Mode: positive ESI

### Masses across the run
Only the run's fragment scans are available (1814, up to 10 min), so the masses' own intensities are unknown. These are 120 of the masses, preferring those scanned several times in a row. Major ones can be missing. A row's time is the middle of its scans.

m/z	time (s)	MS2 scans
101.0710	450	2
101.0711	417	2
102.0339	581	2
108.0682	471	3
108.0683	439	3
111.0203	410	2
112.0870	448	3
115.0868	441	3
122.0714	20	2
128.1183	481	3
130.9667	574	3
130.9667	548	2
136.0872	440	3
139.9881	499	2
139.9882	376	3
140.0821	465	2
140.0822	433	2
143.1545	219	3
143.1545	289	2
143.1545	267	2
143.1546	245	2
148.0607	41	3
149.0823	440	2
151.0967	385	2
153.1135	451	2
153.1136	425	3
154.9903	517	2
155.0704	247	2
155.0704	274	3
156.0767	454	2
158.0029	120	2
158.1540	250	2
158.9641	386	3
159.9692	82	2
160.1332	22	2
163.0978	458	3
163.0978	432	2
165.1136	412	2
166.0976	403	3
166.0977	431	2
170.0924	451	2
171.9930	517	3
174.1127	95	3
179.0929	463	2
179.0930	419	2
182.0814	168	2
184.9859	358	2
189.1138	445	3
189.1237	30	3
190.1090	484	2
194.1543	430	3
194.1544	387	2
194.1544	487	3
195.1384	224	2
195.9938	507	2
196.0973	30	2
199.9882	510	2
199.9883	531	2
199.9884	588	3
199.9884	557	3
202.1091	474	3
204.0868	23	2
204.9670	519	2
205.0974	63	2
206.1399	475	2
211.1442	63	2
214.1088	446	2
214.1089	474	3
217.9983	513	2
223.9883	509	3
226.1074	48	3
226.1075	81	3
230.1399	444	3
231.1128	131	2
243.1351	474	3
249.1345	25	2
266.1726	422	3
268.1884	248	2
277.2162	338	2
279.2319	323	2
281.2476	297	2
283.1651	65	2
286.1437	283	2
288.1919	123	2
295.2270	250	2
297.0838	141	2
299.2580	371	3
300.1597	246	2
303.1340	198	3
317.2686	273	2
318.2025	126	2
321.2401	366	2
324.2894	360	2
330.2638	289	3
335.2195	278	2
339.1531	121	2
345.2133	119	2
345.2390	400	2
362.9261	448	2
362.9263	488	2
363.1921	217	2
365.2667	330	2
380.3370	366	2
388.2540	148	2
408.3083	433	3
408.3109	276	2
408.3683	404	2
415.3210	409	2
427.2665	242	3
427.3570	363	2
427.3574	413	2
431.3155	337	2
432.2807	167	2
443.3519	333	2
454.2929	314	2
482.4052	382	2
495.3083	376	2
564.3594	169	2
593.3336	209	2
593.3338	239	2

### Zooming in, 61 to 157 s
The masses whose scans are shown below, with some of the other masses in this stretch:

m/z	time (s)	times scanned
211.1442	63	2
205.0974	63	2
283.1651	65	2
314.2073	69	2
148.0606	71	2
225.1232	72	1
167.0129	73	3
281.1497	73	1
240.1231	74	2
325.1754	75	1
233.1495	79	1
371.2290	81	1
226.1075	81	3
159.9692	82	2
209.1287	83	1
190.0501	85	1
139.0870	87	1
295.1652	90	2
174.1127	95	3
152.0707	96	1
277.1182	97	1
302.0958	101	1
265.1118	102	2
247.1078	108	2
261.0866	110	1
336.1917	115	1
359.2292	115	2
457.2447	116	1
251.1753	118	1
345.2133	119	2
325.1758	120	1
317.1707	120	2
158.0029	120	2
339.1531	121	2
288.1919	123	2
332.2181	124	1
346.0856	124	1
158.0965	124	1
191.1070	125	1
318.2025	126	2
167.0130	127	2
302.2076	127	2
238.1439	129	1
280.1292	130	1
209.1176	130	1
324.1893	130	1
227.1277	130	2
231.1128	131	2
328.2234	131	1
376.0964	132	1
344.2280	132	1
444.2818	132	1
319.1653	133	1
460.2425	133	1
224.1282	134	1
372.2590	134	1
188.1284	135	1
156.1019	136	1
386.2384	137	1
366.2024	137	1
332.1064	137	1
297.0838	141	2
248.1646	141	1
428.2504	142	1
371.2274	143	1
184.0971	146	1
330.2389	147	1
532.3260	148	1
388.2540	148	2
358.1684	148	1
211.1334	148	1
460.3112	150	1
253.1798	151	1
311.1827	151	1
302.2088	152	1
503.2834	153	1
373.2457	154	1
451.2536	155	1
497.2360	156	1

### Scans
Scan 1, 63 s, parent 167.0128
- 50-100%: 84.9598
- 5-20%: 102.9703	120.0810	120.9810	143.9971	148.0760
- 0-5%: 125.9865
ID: Reads as calcium adduct ion (CaC5H7N2O2+). Estimated probability 0.86.

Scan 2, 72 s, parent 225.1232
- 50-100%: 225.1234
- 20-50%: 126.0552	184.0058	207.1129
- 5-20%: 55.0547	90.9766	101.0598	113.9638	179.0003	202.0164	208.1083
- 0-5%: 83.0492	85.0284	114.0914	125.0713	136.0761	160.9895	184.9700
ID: Best ion formula, uncertain: C11H17N2O3+. Estimated probability 0.70.
Fragment ions:
55.0547 C4H7+
83.0492 C5H7O+
85.0284 C4H5O2+
101.0598 C5H9O2+
114.0914 C6H12NO+
125.0713 C6H9N2O+
126.0552 C6H8NO2+ (loss of C5H9NO)
136.0761 C8H10NO+ (loss of C3H7NO2)
207.1129 C11H15N2O2+ (loss of H2O)
225.1234 C11H17N2O3+ (precursor)

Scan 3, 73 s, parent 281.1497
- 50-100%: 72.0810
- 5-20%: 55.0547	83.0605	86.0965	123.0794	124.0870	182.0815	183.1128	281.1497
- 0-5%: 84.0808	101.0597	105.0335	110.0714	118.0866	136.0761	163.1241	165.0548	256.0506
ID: [M+H]+ of C14H20N2O4; probably Val-Tyr, CC(C)C(N)C(=O)NC(Cc1ccc(O)cc1)C(=O)O or a near isomer. Estimated probability 0.73. Class: Carboxylic acids and derivatives.
Fragment ions:
55.0547 C4H7+
72.0810 C4H10N+
83.0605 C4H7N2+
84.0808 C5H10N+
86.0965 C5H12N+
101.0597 C5H9O2+
136.0761 C8H10NO+
165.0548 C9H9O3+
182.0815 C9H12NO3+ (loss of C5H9NO)
183.1128 C9H15N2O2+ (loss of C5H6O2)
281.1497 C14H21N2O4+ (precursor)

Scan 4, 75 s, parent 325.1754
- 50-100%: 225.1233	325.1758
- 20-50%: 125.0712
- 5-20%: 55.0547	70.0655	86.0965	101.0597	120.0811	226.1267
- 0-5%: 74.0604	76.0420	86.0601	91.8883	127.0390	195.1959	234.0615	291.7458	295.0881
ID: Best ion formula, uncertain: C16H25N2O5+. Another ion of the same compound would help confirm this. Estimated probability 0.59.
Fragment ions:
55.0547 C4H7+
70.0655 C4H8N+
74.0604 C3H8NO+
86.0601 C4H8NO+
86.0965 C5H12N+
101.0597 C5H9O2+
120.0811 C8H10N+
125.0712 C6H9N2O+
127.0390 C6H7O3+
225.1233 C11H17N2O3+
325.1758 C16H25N2O5+ (precursor)

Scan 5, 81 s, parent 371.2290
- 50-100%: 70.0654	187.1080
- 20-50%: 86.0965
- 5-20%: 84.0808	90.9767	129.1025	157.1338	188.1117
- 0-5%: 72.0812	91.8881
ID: Ion C17H31N4O5+, likely [M+H]+ of C17H30N4O5; structure open. Estimated probability 0.99. Class: Polypeptides.
Fragment ions:
70.0654 C4H8N+
84.0808 C5H10N+
86.0965 C5H12N+
129.1025 C6H13N2O+
157.1338 C8H17N2O+
187.1080 C8H15N2O3+

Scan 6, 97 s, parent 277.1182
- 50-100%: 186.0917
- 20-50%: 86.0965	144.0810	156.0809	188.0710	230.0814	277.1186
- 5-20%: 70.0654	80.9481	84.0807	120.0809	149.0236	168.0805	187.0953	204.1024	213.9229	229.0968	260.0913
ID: Composition C14H17N2O4+; not identified further. Estimated probability 0.99.
Fragment ions:
70.0654 C4H8N+
84.0807 C5H10N+
86.0965 C5H12N+
120.0809 C8H10N+
144.0810 C10H10N+
149.0236 C8H5O3+
156.0809 C11H10N+
168.0805 C12H10N+
186.0917 C12H12NO+ (loss of C2H5NO3)
188.0710 C11H10NO2+ (loss of C3H7NO2)
204.1024 C12H14NO2+ (loss of C2H3NO2)
229.0968 C13H13N2O2+ (loss of CH4O2)
230.0814 C13H12NO3+ (loss of CH5NO)
260.0913 C14H14NO4+ (loss of NH3)
277.1186 C14H17N2O4+ (precursor)

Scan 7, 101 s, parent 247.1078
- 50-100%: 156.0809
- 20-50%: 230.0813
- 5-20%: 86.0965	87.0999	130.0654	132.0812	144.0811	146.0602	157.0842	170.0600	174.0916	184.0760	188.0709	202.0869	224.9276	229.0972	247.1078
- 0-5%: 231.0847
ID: Ion C13H15N2O3+, likely [M+H]+ of C13H14N2O3; structure open. Estimated probability 0.94.
Fragment ions:
130.0654 C9H8N+
132.0812 C9H10N+
144.0811 C10H10N+
146.0602 C9H8NO+
156.0809 C11H10N+ (loss of C2H5NO3)
170.0600 C11H8NO+ (loss of C2H7NO2)
174.0916 C11H12NO+ (loss of C2H3NO2)
184.0760 C12H10NO+ (loss of CH5NO2)
188.0709 C11H10NO2+ (loss of C2H5NO)
202.0869 C12H12NO2+ (loss of CH3NO)
229.0972 C13H13N2O2+ (loss of H2O)
230.0813 C13H12NO3+ (loss of NH3)
247.1078 C13H15N2O3+ (precursor)
Structure candidates for C13H14N2O3 [M+H]+, most likely first:
O=C(O)C1Cc2c([nH]c3ccccc23)C(CO)N1: 0.43
2-amino-5-(1H-indol-3-yl)-4-oxopentanoic acid, NC(CC(=O)Cc1c[nH]c2ccccc12)C(=O)O: 0.04
something else: 0.53

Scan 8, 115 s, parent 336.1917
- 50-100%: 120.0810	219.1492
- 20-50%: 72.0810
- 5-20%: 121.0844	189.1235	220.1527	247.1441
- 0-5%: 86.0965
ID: Ion C17H26N3O4+, likely [M+H]+ of C17H25N3O4; structure open. Estimated probability 1.00.
Fragment ions:
72.0810 C4H10N+
86.0965 C5H12N+
120.0810 C8H10N+
189.1235 C8H17N2O3+
219.1492 C13H19N2O+
247.1441 C14H19N2O2+ (loss of C3H7NO2)
Structure candidates for C17H25N3O4 [M+H]+, most likely first:
Phe-Val-Ala, CC(NC(=O)C(NC(=O)C(N)Cc1ccccc1)C(C)C)C(=O)O: 0.45
Phe-Ala-Val, CC(NC(=O)C(N)Cc1ccccc1)C(=O)NC(C(=O)O)C(C)C: 0.08
something else: 0.47

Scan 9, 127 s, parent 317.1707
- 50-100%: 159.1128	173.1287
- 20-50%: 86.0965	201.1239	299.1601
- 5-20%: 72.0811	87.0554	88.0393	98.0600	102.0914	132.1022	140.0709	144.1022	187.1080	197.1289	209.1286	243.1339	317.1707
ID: Ion C14H25N2O6+, likely [M+H]+ of C14H24N2O6; structure open. Estimated probability 0.85. Class: Carboxylic acids and derivatives.
Fragment ions:
72.0811 C4H10N+
86.0965 C5H12N+
87.0554 C3H7N2O+
88.0393 C3H6NO2+
98.0600 C5H8NO+
102.0914 C5H12NO+
132.1022 C6H14NO2+
140.0709 C7H10NO2+
144.1022 C7H14NO2+
159.1128 C7H15N2O2+
173.1287 C8H17N2O2+
187.1080 C8H15N2O3+
197.1289 C10H17N2O2+
201.1239 C9H17N2O3+
209.1286 C11H17N2O2+
243.1339 C11H19N2O4+ (loss of C3H6O2)
299.1601 C14H23N2O5+ (loss of H2O)
317.1707 C14H25N2O6+ (precursor)

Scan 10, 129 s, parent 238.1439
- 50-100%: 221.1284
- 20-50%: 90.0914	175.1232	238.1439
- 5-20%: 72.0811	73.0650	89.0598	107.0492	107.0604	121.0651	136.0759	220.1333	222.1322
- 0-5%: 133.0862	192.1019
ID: Best ion formula, uncertain: C13H20NO3+. Some main peaks are unassigned, so the spectrum may be mixed.

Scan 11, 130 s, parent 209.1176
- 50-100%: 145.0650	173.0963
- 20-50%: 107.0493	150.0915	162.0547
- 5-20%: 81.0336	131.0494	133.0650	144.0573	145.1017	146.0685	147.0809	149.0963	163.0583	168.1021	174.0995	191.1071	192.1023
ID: Ion C12H17O3+, likely [M+H]+ of C12H16O3; structure open. Estimated probability 0.73.
Fragment ions:
81.0336 C5H5O+
107.0493 C7H7O+
131.0494 C9H7O+
133.0650 C9H9O+ (loss of C3H8O2)
145.0650 C10H9O+
145.1017 C11H13+ (loss of CH2O2 + H2O)
147.0809 C10H11O+ (loss of C2H6O2)
149.0963 C10H13O+ (loss of C2H4O2)
173.0963 C12H13O+ (loss of 2 H2O)
191.1071 C12H15O2+ (loss of H2O)

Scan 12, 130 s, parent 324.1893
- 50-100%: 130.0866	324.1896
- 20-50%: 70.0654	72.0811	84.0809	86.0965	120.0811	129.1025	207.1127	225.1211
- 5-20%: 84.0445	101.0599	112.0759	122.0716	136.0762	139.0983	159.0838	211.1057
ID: Ion C14H27N3NaO4+, likely [M+Na]+ of C14H27N3O4; structure open. Estimated probability 0.82.
Fragment ions:
70.0654 C4H8N+
72.0811 C4H10N+
84.0445 C4H6NO+
84.0809 C5H10N+
86.0965 C5H12N+
101.0599 C5H9O2+
112.0759 C6H10NO+
120.0811 C8H10N+
122.0716 C6H8N3+
129.1025 C6H13N2O+
130.0866 C6H12NO2+
136.0762 C8H10NO+
207.1127 C11H15N2O2+
211.1057 C8H16N2NaO3+
225.1211 C9H18N2NaO3+ (loss of C5H9NO)
324.1896 C14H27N3NaO4+ (precursor)

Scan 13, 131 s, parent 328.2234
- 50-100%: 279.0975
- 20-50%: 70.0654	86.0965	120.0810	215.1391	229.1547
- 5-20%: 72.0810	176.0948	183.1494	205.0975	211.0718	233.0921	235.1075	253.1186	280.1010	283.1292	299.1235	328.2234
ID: Ion C16H30N3O4+, likely [M+H]+ of C16H29N3O4; structure open. Estimated probability 0.99.
Fragment ions:
70.0654 C4H8N+
72.0810 C4H10N+
86.0965 C5H12N+
120.0810 C8H10N+
176.0948 C10H12N2O+•
183.1494 C10H19N2O+
215.1391 C10H19N2O3+
229.1547 C11H21N2O3+ (loss of C5H9NO)
328.2234 C16H30N3O4+ (precursor)

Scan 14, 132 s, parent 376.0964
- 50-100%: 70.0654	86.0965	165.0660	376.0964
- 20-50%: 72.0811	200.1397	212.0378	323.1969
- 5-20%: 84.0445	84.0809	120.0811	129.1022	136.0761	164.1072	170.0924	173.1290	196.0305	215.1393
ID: Ion C17H18N3O5S+, likely [M+H]+ of C17H17N3O5S; structure open. Estimated probability 0.86. Class: Benzimidazoles. This scan alone may not settle the call.
Fragment ions:
70.0654 C4H8N+
72.0811 C4H10N+
84.0445 C4H6NO+
84.0809 C5H10N+
86.0965 C5H12N+
120.0811 C8H10N+
136.0761 C8H10NO+
164.1072 C10H14NO+
165.0660 C8H9N2O2+
170.0924 C7H12N3O2+
212.0378 C9H10NO3S+
376.0964 C17H18N3O5S+ (precursor)

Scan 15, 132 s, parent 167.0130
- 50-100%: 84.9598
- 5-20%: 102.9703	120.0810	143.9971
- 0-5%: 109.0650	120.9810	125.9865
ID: Reads as inorganic or metal-containing ion. Estimated probability 0.80.

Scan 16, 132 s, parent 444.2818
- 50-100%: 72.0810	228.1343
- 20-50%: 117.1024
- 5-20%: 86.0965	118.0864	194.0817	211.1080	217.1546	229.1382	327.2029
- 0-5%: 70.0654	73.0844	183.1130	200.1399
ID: Ion C20H38N5O6+, likely [M+H]+ of C20H37N5O6; structure open. Estimated probability 1.00.
Fragment ions:
72.0810 C4H10N+
86.0965 C5H12N+
117.1024 C5H13N2O+
118.0864 C5H12NO2+
194.0817 C10H12NO3+
200.1399 C9H18N3O2+
211.1080 C10H15N2O3+
217.1546 C10H21N2O3+
228.1343 C10H18N3O3+
327.2029 C15H27N4O4+
Structure candidates for C20H37N5O6 [M+H]+, most likely first:
CC(C)C(N)C(=O)NC(CCC(N)=O)C(=O)NC(C(=O)NC(C(=O)O)C(C)C)C(C)C (in silico): 0.17
something else: 0.83

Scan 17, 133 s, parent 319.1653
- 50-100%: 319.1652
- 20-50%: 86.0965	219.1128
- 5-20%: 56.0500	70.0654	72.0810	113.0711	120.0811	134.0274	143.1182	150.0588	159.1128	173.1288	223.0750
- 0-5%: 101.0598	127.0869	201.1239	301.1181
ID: Ion C17H23N2O4+, likely [M+H]+ of C17H22N2O4; structure open. This scan alone may not settle the call. Estimated probability 0.71.
Fragment ions:
56.0500 C3H6N+
70.0654 C4H8N+
72.0810 C4H10N+
86.0965 C5H12N+
101.0598 C5H9O2+
113.0711 C5H9N2O+
120.0811 C8H10N+
127.0869 C6H11N2O+
143.1182 C7H15N2O+
159.1128 C7H15N2O2+
173.1288 C8H17N2O2+
201.1239 C9H17N2O3+
219.1128 C12H15N2O2+
223.0750 C15H11O2+
319.1652 C17H23N2O4+ (precursor)

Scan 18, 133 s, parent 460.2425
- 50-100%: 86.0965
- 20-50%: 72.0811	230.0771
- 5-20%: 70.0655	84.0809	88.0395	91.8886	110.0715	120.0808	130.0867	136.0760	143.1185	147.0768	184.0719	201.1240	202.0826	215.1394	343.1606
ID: Ion C19H34N5O8+, likely [M+H]+ of C19H33N5O8; structure open. Estimated probability 0.95. Class: Polypeptides.
Fragment ions:
70.0655 C4H8N+
72.0811 C4H10N+
84.0809 C5H10N+
86.0965 C5H12N+
88.0395 C3H6NO2+
110.0715 C5H8N3+
120.0808 C8H10N+
130.0867 C6H12NO2+
136.0760 C8H10NO+
143.1185 C7H15N2O+
147.0768 C5H11N2O3+
184.0719 C7H10N3O3+
201.1240 C9H17N2O3+
202.0826 C7H12N3O4+
215.1394 C10H19N2O3+
230.0771 C8H12N3O5+
343.1606 C14H23N4O6+

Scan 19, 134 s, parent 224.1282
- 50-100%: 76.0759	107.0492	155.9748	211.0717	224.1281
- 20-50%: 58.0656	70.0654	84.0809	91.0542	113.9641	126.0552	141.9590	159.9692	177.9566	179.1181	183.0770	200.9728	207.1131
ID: Composition C12H18NO3+; not identified further. This scan alone may not settle the call.

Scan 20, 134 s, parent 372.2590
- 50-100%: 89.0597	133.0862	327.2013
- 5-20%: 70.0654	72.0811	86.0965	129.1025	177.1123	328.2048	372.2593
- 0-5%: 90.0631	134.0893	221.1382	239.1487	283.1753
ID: Ion C16H38NO8+, likely [M+NH4]+ of C16H34O8; structure open. Estimated probability 0.86. Class: Organooxygen compounds.
Fragment ions:
89.0597 C4H9O2+
133.0862 C6H13O3+
177.1123 C8H17O4+
283.1753 C12H27O7+ (loss of C4H11NO)
327.2013 C14H31O8+ (loss of C2H7N)
372.2593 C16H38NO8+ (precursor)

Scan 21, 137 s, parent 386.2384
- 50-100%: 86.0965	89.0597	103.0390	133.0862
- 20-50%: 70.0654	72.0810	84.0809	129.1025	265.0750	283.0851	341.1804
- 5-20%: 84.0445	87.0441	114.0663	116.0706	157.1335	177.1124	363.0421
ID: Composition C16H36NO9+; not identified further. This scan alone may not settle the call. Estimated probability 0.92.
Fragment ions:
87.0441 C4H7O2+
89.0597 C4H9O2+
103.0390 C4H7O3+
133.0862 C6H13O3+
177.1124 C8H17O4+
341.1804 C14H29O9+ (loss of C2H7N)

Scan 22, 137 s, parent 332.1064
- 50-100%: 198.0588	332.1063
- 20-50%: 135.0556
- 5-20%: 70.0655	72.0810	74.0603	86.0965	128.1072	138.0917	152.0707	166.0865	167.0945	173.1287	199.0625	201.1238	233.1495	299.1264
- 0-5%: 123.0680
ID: Ion C16H18N3O3S+, likely [M+H]+ of C16H17N3O3S; structure open. Estimated probability 0.96. Class: Benzimidazoles.
Fragment ions:
70.0655 C4H8N+
72.0810 C4H10N+
74.0603 C3H8NO+
86.0965 C5H12N+
135.0556 C7H7N2O+
138.0917 C8H12NO+
152.0707 C8H10NO2+
166.0865 C9H12NO2+
198.0588 C9H12NO2S+
299.1264 C16H17N3O3+•
332.1063 C16H18N3O3S+ (precursor)
Structure candidates for C16H17N3O3S [M+H]+, most likely first:
COc1c(CO)cnc(CSc2nc3ccc(O)cc3[nH]2)c1C (in silico): 0.15
COc1c(C)cnc(CSc2nc3ccc(O)cc3[nH]2)c1OC: 0.08
something else: 0.77

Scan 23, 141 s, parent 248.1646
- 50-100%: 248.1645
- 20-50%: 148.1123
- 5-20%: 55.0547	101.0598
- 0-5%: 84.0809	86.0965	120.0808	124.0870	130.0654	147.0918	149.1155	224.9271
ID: Composition C15H22NO2+; not identified further. Estimated probability 1.00.
Fragment ions:
55.0547 C4H7+
86.0965 C5H12N+
101.0598 C5H9O2+
148.1123 C10H14N+
248.1645 C15H22NO2+ (precursor)

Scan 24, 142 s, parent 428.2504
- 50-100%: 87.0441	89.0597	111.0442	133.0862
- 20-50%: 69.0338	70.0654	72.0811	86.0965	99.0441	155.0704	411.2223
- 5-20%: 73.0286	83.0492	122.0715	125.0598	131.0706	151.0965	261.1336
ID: Composition C18H38NO10+; not identified further. Estimated probability 0.94.
Fragment ions:
69.0338 C4H5O+
73.0286 C3H5O2+
83.0492 C5H7O+
87.0441 C4H7O2+
89.0597 C4H9O2+
99.0441 C5H7O2+
111.0442 C6H7O2+
125.0598 C7H9O2+
131.0706 C6H11O3+
133.0862 C6H13O3+
151.0965 C6H15O4+
155.0704 C8H11O3+
411.2223 C18H35O10+ (loss of NH3)

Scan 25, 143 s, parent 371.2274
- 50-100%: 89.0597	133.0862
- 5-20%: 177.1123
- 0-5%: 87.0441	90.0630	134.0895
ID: Composition C16H35O9+; not identified further. Estimated probability 0.99. Class: Organooxygen compounds.
Fragment ions:
87.0441 C4H7O2+
89.0597 C4H9O2+
133.0862 C6H13O3+
177.1123 C8H17O4+

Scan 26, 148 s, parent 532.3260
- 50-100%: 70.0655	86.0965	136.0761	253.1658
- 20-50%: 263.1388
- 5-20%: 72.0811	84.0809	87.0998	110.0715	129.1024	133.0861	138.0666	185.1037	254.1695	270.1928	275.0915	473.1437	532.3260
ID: Fragments with one fitting formula: 138.0666 C6H8N3O+, 136.0761 C8H10NO+, 133.0861 C6H13O3+, 129.1024 C6H13N2O+, 110.0715 C5H8N3+, 86.0965 C5H12N+, 84.0809 C5H10N+, 72.0811 C4H10N+, 70.0655 C4H8N+. Often a marker: 136.0761 (tyrosine immonium), 86.0965 (leucine or isoleucine immonium), 70.0655 (proline immonium); isomers are possible.

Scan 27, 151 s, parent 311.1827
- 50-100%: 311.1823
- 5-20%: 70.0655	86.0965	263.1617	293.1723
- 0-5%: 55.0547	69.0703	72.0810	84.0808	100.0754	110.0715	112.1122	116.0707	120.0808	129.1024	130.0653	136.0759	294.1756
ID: Precursor ion composition C13H23N6O3+; no structure assigned.
Fragment ions:
55.0547 C4H7+
69.0703 C5H9+
70.0655 C4H8N+
72.0810 C4H10N+
84.0808 C5H10N+
86.0965 C5H12N+
100.0754 C5H10NO+
110.0715 C5H8N3+
112.1122 C7H14N+
116.0707 C5H10NO2+
120.0808 C8H10N+
129.1024 C6H13N2O+
130.0653 C9H8N+
136.0759 C8H10NO+
263.1617 C12H19N6O+ (loss of CH4O2)
293.1723 C13H21N6O2+ (loss of H2O)
311.1823 C13H23N6O3+ (precursor)

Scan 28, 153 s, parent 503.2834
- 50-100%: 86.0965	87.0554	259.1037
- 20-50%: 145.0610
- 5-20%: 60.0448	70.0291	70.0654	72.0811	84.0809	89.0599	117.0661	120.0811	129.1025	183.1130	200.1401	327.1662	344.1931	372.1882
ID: Fragments with one fitting formula: 145.0610 C5H9N2O3+, 129.1025 C6H13N2O+, 120.0811 C8H10N+, 117.0661 C4H9N2O2+, 89.0599 C4H9O2+, 87.0554 C3H7N2O+, 86.0965 C5H12N+, 84.0809 C5H10N+, 72.0811 C4H10N+, 70.0654 C4H8N+, 70.0291 C3H4NO+, 60.0448 C2H6NO+. Often a marker: 86.0965 (leucine or isoleucine immonium), 70.0654 (proline immonium); isomers are possible.

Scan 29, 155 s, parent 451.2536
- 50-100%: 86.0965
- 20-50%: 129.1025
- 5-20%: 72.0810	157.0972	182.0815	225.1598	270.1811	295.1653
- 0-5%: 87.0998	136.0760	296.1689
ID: Ion C22H35N4O6+, likely [M+H]+ of C22H34N4O6; structure open. Estimated probability 1.00. Class: Polypeptides.
Fragment ions:
72.0810 C4H10N+
86.0965 C5H12N+
129.1025 C6H13N2O+
136.0760 C8H10NO+
157.0972 C7H13N2O2+
182.0815 C9H12NO3+
225.1598 C12H21N2O2+
270.1811 C13H24N3O3+
295.1653 C15H23N2O4+

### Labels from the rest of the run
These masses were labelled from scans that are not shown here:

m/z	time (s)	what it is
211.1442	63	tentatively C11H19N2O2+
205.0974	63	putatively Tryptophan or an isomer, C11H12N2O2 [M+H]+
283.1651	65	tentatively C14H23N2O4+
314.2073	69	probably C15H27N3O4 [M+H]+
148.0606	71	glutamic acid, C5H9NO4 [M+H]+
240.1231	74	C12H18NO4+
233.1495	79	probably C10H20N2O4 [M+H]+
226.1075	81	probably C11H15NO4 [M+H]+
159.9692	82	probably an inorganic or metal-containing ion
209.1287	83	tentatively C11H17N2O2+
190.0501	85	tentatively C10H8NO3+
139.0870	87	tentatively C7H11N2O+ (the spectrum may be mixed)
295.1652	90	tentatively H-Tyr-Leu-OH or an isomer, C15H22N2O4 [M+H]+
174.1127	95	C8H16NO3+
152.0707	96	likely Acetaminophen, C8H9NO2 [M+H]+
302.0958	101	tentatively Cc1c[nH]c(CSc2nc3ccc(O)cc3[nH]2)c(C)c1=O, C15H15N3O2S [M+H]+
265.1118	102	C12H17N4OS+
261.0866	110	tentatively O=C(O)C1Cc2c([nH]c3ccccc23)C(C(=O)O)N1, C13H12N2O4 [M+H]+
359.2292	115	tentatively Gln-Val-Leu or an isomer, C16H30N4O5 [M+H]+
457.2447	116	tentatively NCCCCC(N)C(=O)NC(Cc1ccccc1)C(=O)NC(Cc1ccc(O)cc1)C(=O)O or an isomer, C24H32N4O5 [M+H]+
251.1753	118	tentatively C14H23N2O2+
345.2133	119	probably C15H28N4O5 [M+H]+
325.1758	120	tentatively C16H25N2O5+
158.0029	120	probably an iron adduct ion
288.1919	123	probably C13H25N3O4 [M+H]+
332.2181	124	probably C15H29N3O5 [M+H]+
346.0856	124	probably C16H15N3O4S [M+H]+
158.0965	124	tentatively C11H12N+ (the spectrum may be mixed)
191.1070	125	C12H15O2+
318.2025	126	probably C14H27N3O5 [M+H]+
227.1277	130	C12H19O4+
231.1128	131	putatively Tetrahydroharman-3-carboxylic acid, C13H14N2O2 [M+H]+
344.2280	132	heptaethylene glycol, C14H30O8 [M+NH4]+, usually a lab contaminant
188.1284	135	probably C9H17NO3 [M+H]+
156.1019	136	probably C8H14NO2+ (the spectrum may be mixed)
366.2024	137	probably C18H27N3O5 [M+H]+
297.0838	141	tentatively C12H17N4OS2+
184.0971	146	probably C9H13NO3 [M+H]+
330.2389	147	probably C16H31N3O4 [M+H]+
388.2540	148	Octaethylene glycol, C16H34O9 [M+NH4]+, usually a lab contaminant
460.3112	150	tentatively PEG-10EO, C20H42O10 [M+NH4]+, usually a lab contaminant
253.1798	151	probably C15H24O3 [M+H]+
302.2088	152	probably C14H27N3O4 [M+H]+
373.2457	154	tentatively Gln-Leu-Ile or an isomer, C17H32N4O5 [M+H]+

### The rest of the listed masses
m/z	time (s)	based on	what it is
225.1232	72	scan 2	tentatively C11H17N2O3+
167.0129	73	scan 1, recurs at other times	probably a calcium adduct ion (perhaps background, or a peak's tail)
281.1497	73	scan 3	likely Val-Tyr or an isomer, C14H20N2O4 [M+H]+
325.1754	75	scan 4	tentatively C16H25N2O5+
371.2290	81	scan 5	probably C17H30N4O5 [M+H]+
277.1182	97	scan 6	C14H17N2O4+
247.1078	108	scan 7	probably C13H14N2O3 [M+H]+
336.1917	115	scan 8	probably C17H25N3O4 [M+H]+
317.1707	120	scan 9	probably C14H24N2O6 [M+H]+
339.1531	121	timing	probably [M+Na]+ of the molecule that gives 317.1707 (C14H24N2O6)
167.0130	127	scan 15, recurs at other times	probably an inorganic or metal-containing ion (perhaps background, or a peak's tail)
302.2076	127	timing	probably [M+H]+ of the molecule that gives 324.1893 (C14H27N3O4)
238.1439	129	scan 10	tentatively C13H20NO3+ (the spectrum may be mixed)
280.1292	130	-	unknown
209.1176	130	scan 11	probably C12H16O3 [M+H]+
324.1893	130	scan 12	probably C14H27N3O4 [M+Na]+
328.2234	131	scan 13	probably C16H29N3O4 [M+H]+
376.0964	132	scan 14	probably C17H17N3O5S [M+H]+
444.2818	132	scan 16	probably C20H37N5O6 [M+H]+
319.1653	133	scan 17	probably C17H22N2O4 [M+H]+
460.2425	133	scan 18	probably C19H33N5O8 [M+H]+
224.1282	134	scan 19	probably C12H18NO3+
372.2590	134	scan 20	probably C16H34O8 [M+NH4]+, in a PEG-type series, so probably a contaminant
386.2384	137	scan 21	probably C16H36NO9+
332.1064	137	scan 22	probably C16H17N3O3S [M+H]+
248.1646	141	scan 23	C15H22NO2+
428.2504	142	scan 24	C18H38NO10+
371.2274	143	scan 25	C16H35O9+
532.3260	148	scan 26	unknown
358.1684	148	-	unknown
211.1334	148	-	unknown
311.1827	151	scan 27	C13H23N6O3+
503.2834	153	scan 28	unknown
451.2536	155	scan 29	probably C22H34N4O6 [M+H]+
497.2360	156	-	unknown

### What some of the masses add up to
- At 120 s, 2 masses probably come from one molecule, C14H24N2O6: 317.1707 [M+H]+ and 339.1531 [M+Na]+.
- At 130 s, 2 masses probably come from one molecule, C14H27N3O4: 324.1893 [M+Na]+ and 302.2076 [M+H]+.